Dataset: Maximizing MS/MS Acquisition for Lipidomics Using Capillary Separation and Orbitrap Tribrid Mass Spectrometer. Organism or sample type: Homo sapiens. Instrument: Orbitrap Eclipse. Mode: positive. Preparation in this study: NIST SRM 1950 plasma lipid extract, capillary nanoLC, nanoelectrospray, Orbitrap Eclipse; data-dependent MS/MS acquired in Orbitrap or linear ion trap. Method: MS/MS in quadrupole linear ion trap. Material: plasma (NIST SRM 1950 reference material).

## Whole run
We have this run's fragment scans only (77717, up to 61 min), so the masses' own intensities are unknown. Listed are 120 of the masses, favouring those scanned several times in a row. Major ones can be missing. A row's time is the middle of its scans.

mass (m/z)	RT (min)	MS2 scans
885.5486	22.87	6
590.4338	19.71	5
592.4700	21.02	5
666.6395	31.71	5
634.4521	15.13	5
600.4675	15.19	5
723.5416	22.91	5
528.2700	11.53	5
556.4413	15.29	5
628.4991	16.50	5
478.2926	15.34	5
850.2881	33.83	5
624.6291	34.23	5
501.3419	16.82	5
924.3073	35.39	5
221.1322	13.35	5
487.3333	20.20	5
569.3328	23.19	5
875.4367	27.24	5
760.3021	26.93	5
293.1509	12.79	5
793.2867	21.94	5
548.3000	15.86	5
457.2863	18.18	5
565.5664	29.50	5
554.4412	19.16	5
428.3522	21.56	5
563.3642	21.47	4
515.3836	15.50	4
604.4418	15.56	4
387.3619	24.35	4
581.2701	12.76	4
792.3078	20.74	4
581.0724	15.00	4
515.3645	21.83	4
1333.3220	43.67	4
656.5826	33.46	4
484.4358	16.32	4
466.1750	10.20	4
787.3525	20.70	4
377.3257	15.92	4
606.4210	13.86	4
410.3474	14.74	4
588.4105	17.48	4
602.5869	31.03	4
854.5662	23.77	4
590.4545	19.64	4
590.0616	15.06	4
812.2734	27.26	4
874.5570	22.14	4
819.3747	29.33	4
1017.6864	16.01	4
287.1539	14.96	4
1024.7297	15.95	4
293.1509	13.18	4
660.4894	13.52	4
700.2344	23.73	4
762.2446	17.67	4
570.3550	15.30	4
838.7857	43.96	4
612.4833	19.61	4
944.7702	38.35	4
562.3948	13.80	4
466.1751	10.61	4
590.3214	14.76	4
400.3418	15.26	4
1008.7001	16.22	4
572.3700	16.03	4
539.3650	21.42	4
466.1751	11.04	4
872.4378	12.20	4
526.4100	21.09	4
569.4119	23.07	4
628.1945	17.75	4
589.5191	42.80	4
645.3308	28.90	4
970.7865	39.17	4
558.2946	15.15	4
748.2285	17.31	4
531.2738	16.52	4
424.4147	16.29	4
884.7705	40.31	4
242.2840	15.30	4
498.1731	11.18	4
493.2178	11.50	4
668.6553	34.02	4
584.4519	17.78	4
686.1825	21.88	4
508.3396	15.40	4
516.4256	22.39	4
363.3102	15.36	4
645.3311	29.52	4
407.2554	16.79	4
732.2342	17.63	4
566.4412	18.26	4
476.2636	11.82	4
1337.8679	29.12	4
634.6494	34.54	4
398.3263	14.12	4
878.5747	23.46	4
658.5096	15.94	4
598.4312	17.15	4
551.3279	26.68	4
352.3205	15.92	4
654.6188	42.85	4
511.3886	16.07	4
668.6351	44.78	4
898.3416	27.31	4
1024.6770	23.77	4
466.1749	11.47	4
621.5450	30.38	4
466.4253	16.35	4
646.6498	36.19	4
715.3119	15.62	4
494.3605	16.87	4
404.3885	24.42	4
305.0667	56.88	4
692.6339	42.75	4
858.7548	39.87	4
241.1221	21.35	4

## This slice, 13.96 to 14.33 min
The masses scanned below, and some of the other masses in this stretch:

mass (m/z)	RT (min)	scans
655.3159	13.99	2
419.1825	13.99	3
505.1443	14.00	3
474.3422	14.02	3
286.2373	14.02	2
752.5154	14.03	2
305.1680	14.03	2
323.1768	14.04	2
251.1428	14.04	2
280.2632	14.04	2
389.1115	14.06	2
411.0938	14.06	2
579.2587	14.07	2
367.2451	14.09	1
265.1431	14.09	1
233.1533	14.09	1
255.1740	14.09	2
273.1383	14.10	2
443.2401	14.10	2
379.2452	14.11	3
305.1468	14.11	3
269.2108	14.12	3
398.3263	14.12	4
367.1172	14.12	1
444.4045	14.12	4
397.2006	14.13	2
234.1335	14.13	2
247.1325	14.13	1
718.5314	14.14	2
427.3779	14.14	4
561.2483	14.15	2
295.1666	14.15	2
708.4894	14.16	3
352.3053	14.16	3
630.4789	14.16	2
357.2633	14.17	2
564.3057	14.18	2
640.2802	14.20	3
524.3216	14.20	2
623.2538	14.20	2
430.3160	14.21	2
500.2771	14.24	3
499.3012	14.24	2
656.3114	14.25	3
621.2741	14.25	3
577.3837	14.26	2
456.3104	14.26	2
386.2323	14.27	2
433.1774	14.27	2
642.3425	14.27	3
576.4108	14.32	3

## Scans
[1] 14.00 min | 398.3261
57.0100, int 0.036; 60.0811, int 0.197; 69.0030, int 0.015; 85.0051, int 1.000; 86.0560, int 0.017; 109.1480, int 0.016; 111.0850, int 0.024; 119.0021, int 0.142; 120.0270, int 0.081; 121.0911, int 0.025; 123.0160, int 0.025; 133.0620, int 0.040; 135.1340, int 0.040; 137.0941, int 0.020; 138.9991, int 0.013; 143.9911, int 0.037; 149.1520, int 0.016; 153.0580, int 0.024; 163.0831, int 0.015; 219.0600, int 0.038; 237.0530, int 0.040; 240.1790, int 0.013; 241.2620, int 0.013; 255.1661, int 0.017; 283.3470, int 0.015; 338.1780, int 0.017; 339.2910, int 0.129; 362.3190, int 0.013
Ion formula C23H44NO4+; adduct and structure open. A better scan would help confirm this.

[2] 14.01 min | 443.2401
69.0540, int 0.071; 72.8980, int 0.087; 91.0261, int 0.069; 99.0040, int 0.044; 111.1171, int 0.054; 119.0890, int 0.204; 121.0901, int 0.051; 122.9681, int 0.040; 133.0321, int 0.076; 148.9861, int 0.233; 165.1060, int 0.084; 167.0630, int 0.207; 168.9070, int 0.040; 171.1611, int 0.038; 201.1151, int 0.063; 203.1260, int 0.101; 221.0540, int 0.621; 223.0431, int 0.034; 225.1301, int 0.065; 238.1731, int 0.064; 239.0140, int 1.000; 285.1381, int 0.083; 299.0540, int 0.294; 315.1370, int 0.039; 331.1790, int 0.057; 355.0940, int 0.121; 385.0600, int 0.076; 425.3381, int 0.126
Tentative composition C24H36NaO6+. A better scan would help confirm this.

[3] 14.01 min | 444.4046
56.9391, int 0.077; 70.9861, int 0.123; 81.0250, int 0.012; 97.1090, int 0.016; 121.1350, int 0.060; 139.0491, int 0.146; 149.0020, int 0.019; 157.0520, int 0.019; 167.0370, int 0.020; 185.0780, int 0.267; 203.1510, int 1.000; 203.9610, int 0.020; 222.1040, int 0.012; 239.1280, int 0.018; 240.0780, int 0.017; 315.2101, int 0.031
Tentative composition C26H54NO4+. (p = 0.52).
Chance of each structure for C26H50O4 [M+NH4]+: 4-docosoxy-4-oxobutanoic acid, CCCCCCCCCCCCCCCCCCCCCCOC(=O)CCC(=O)O 17%; none of these 83%

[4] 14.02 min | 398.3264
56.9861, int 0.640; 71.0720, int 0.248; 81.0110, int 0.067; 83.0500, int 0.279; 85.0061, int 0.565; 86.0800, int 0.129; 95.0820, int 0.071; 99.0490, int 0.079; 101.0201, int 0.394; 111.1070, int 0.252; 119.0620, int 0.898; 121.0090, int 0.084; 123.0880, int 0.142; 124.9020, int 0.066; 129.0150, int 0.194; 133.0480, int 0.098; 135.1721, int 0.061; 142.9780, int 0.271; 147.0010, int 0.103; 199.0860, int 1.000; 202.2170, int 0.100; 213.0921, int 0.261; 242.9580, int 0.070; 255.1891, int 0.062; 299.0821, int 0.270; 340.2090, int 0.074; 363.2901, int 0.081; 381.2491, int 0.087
Ion formula C23H44NO4+; adduct and structure open. A better scan would help confirm this. Some main peaks are unassigned, so the spectrum may be mixed.

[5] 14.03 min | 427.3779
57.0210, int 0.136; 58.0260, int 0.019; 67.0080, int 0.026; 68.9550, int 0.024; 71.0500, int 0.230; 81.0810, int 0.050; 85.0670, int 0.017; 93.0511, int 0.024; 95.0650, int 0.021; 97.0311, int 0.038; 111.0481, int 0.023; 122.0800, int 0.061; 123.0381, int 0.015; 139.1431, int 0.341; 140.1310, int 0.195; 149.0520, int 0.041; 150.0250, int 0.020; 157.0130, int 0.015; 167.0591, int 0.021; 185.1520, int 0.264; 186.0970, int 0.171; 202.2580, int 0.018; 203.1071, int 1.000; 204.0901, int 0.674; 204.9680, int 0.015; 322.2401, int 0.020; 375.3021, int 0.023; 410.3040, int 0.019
Tentative composition C26H51O4+. Some main peaks are unassigned, so the spectrum may be mixed.

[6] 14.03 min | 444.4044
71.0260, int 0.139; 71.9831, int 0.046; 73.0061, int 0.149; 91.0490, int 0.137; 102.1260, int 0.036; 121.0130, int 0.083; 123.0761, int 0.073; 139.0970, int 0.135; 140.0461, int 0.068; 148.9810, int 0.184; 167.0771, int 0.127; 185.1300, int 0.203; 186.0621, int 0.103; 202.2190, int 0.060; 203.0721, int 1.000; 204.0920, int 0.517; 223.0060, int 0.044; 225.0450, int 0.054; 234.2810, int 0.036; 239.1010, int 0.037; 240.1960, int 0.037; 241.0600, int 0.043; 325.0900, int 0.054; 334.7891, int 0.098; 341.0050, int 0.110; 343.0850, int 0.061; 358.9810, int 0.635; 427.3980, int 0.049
Tentative composition C26H54NO4+. Some main peaks are unassigned, so the spectrum may be mixed.

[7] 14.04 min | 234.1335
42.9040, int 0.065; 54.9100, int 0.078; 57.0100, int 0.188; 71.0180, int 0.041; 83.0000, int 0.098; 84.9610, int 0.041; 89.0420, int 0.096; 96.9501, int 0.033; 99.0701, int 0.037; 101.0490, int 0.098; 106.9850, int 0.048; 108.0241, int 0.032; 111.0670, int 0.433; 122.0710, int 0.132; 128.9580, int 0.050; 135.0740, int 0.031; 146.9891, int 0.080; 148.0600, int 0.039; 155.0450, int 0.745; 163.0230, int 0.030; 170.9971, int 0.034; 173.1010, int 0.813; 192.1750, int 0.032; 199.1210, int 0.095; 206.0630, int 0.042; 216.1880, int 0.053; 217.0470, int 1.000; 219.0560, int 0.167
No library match. Formula: undetermined.

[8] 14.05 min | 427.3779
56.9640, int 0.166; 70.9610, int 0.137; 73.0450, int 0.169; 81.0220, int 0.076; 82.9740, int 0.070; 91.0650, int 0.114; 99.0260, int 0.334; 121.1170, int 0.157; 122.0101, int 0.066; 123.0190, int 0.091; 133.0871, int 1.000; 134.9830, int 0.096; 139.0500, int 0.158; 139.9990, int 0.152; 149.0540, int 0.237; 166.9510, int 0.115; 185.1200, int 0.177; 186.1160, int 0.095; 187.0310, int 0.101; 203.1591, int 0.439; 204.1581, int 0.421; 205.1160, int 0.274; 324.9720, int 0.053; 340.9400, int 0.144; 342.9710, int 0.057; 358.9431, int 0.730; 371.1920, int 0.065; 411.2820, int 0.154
Ion formula C26H51O4+; adduct and structure open. A better scan would help confirm this. Some main peaks are unassigned, so the spectrum may be mixed.

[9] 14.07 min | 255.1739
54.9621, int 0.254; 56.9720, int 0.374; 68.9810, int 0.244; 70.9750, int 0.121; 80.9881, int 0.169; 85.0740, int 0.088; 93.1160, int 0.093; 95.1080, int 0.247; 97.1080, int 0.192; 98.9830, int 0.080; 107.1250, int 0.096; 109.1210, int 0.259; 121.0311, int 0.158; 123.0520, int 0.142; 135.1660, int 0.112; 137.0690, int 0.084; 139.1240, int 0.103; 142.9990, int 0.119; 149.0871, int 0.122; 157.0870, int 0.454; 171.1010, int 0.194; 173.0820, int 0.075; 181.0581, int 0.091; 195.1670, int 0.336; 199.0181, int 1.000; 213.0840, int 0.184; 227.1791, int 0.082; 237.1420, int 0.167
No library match. Formula: undetermined.

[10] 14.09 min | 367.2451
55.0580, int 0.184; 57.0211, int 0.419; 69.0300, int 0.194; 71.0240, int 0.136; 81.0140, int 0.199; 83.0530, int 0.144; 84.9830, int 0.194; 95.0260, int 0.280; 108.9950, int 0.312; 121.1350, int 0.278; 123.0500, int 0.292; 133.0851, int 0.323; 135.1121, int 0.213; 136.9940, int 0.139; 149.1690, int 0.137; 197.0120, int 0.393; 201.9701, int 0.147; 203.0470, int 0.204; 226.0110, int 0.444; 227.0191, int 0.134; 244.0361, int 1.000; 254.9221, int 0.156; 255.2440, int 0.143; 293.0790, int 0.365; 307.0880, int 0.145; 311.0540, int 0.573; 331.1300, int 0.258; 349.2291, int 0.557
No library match. Formula: undetermined.

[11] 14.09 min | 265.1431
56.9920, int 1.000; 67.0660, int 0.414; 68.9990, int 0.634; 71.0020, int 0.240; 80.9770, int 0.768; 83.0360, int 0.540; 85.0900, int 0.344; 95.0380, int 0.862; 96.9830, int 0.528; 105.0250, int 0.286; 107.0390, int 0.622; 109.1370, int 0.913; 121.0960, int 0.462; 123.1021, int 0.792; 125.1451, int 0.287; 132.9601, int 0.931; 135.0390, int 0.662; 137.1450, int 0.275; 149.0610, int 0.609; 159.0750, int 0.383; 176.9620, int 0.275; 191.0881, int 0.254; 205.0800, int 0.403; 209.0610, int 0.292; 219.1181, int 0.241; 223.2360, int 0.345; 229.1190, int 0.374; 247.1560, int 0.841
Tentative composition C15H21O4+. A better scan would help confirm this. Some main peaks are unassigned, so the spectrum may be mixed.

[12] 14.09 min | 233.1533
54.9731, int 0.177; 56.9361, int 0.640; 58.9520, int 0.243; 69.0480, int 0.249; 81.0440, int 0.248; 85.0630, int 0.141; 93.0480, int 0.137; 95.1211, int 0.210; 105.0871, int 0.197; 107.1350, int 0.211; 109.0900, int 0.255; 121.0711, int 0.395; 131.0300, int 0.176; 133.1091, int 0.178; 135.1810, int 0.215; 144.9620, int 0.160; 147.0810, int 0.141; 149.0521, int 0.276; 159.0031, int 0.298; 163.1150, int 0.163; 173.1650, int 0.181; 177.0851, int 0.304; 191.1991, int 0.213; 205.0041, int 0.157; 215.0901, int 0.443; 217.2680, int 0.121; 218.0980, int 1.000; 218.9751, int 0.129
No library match. Formula: undetermined.

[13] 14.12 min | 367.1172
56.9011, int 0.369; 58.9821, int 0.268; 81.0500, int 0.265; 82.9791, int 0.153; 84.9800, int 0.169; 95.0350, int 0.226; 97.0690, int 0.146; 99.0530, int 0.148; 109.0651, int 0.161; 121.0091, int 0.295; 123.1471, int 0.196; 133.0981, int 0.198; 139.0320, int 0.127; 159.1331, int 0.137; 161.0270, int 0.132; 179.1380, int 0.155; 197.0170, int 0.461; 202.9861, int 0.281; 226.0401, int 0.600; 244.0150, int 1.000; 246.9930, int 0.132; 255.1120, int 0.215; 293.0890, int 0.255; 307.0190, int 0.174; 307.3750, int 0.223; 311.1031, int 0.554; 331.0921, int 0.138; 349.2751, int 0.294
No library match. Formula: undetermined.

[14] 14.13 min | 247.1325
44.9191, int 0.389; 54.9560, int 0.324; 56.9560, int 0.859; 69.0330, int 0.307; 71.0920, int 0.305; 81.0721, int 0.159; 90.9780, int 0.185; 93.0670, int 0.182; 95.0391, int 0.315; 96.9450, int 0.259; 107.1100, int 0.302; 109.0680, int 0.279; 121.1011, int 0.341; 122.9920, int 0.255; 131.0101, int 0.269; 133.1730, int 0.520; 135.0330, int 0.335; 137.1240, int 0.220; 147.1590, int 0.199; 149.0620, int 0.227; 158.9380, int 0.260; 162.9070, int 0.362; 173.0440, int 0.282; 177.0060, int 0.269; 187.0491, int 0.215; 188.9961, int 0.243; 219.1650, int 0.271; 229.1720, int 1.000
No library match. Formula: undetermined.

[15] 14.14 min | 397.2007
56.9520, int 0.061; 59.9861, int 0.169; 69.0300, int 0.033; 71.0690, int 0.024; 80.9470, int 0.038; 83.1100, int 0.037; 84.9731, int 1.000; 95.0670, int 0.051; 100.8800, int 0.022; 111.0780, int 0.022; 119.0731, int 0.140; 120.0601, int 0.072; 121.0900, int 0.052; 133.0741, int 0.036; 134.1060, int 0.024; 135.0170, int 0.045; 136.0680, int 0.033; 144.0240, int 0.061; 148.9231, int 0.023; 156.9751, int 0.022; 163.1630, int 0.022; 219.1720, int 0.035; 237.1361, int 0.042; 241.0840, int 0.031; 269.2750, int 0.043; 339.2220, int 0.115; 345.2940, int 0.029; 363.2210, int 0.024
Ion formula C24H29O5+; adduct and structure open. A better scan would help confirm this. Some main peaks are unassigned, so the spectrum may be mixed.

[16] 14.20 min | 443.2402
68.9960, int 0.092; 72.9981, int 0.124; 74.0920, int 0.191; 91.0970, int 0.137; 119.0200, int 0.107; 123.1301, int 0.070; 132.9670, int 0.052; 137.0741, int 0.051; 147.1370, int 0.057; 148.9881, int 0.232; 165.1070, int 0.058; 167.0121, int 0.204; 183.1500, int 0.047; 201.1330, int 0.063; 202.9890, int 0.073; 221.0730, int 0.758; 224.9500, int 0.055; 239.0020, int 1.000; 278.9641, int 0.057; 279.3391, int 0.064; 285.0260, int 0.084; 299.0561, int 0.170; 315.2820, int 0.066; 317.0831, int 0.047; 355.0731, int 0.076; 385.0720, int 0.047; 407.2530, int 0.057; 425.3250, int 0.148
Tentative composition C24H36NaO6+. A better scan would help confirm this. Some main peaks are unassigned, so the spectrum may be mixed.

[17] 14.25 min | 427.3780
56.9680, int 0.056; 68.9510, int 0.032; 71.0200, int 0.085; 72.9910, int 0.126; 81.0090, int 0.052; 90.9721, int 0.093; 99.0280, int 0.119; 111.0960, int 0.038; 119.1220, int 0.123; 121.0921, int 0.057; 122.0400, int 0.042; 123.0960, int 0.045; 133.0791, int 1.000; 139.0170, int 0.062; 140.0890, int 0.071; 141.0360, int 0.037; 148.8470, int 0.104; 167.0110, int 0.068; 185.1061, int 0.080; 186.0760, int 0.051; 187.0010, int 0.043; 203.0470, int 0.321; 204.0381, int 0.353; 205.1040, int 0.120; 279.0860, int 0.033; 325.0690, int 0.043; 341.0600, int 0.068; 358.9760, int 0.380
Tentative composition C26H51O4+. A better scan would help confirm this. Some main peaks are unassigned, so the spectrum may be mixed.

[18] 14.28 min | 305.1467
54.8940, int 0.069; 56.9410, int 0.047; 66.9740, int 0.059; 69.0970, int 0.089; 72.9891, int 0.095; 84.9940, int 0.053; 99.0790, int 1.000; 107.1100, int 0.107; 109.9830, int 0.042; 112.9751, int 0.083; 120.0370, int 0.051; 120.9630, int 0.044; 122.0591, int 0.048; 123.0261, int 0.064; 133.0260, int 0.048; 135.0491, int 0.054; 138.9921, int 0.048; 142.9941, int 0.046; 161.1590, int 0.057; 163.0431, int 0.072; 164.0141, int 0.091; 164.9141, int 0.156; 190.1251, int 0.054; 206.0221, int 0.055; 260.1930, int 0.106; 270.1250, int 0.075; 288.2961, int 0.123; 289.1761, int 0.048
Tentative composition C14H22N2NaO4+. This ion alone may not settle the call.

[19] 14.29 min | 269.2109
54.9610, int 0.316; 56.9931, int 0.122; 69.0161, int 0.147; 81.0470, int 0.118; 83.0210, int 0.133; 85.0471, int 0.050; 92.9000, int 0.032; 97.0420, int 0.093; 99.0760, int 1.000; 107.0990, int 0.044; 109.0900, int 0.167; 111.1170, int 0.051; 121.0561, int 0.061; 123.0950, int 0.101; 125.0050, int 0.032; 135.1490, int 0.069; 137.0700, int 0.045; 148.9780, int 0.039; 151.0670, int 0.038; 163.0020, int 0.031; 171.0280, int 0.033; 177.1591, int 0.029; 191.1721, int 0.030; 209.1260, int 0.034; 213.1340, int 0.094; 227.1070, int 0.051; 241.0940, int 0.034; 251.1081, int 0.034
Tentative composition C16H29O3+. A better scan would help confirm this. Some main peaks are unassigned, so the spectrum may be mixed.

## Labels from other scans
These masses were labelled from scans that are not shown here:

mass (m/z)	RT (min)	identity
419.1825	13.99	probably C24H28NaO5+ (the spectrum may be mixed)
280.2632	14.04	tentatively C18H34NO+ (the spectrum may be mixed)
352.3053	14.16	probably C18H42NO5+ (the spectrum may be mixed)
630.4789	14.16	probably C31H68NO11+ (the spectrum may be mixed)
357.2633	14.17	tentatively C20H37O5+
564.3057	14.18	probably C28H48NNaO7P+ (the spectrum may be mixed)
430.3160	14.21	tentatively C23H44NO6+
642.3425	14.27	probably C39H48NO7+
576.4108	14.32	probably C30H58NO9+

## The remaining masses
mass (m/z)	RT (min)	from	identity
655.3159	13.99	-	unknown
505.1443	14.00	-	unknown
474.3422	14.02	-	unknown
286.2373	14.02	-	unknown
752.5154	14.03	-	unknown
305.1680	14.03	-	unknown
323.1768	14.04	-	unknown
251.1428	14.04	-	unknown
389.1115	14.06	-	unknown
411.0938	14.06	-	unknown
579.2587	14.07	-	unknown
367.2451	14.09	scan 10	unknown
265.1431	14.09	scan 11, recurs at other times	tentatively C15H21O4+ (the spectrum may be mixed) (perhaps background, or a peak's tail)
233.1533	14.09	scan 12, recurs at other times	unknown (perhaps background, or a peak's tail)
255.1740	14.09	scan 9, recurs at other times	unknown (perhaps background, or a peak's tail)
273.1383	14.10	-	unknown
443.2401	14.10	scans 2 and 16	tentatively C24H36NaO6+
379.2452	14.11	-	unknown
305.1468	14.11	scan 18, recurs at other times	tentatively C14H22N2NaO4+ (perhaps background, or a peak's tail)
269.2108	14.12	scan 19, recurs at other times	tentatively C16H29O3+ (the spectrum may be mixed) (perhaps background, or a peak's tail)
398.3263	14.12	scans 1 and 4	probably C23H44NO4+
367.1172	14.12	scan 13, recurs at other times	unknown (perhaps background, or a peak's tail)
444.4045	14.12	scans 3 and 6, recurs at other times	tentatively C26H54NO4+ (perhaps background, or a peak's tail)
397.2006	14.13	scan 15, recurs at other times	probably C24H29O5+ (the spectrum may be mixed) (perhaps background, or a peak's tail)
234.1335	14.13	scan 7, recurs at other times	unknown (perhaps background, or a peak's tail)
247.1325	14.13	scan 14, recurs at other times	unknown (perhaps background, or a peak's tail)
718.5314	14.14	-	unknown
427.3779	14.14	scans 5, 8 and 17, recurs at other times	tentatively C26H51O4+ (the spectrum may be mixed) (perhaps background, or a peak's tail)
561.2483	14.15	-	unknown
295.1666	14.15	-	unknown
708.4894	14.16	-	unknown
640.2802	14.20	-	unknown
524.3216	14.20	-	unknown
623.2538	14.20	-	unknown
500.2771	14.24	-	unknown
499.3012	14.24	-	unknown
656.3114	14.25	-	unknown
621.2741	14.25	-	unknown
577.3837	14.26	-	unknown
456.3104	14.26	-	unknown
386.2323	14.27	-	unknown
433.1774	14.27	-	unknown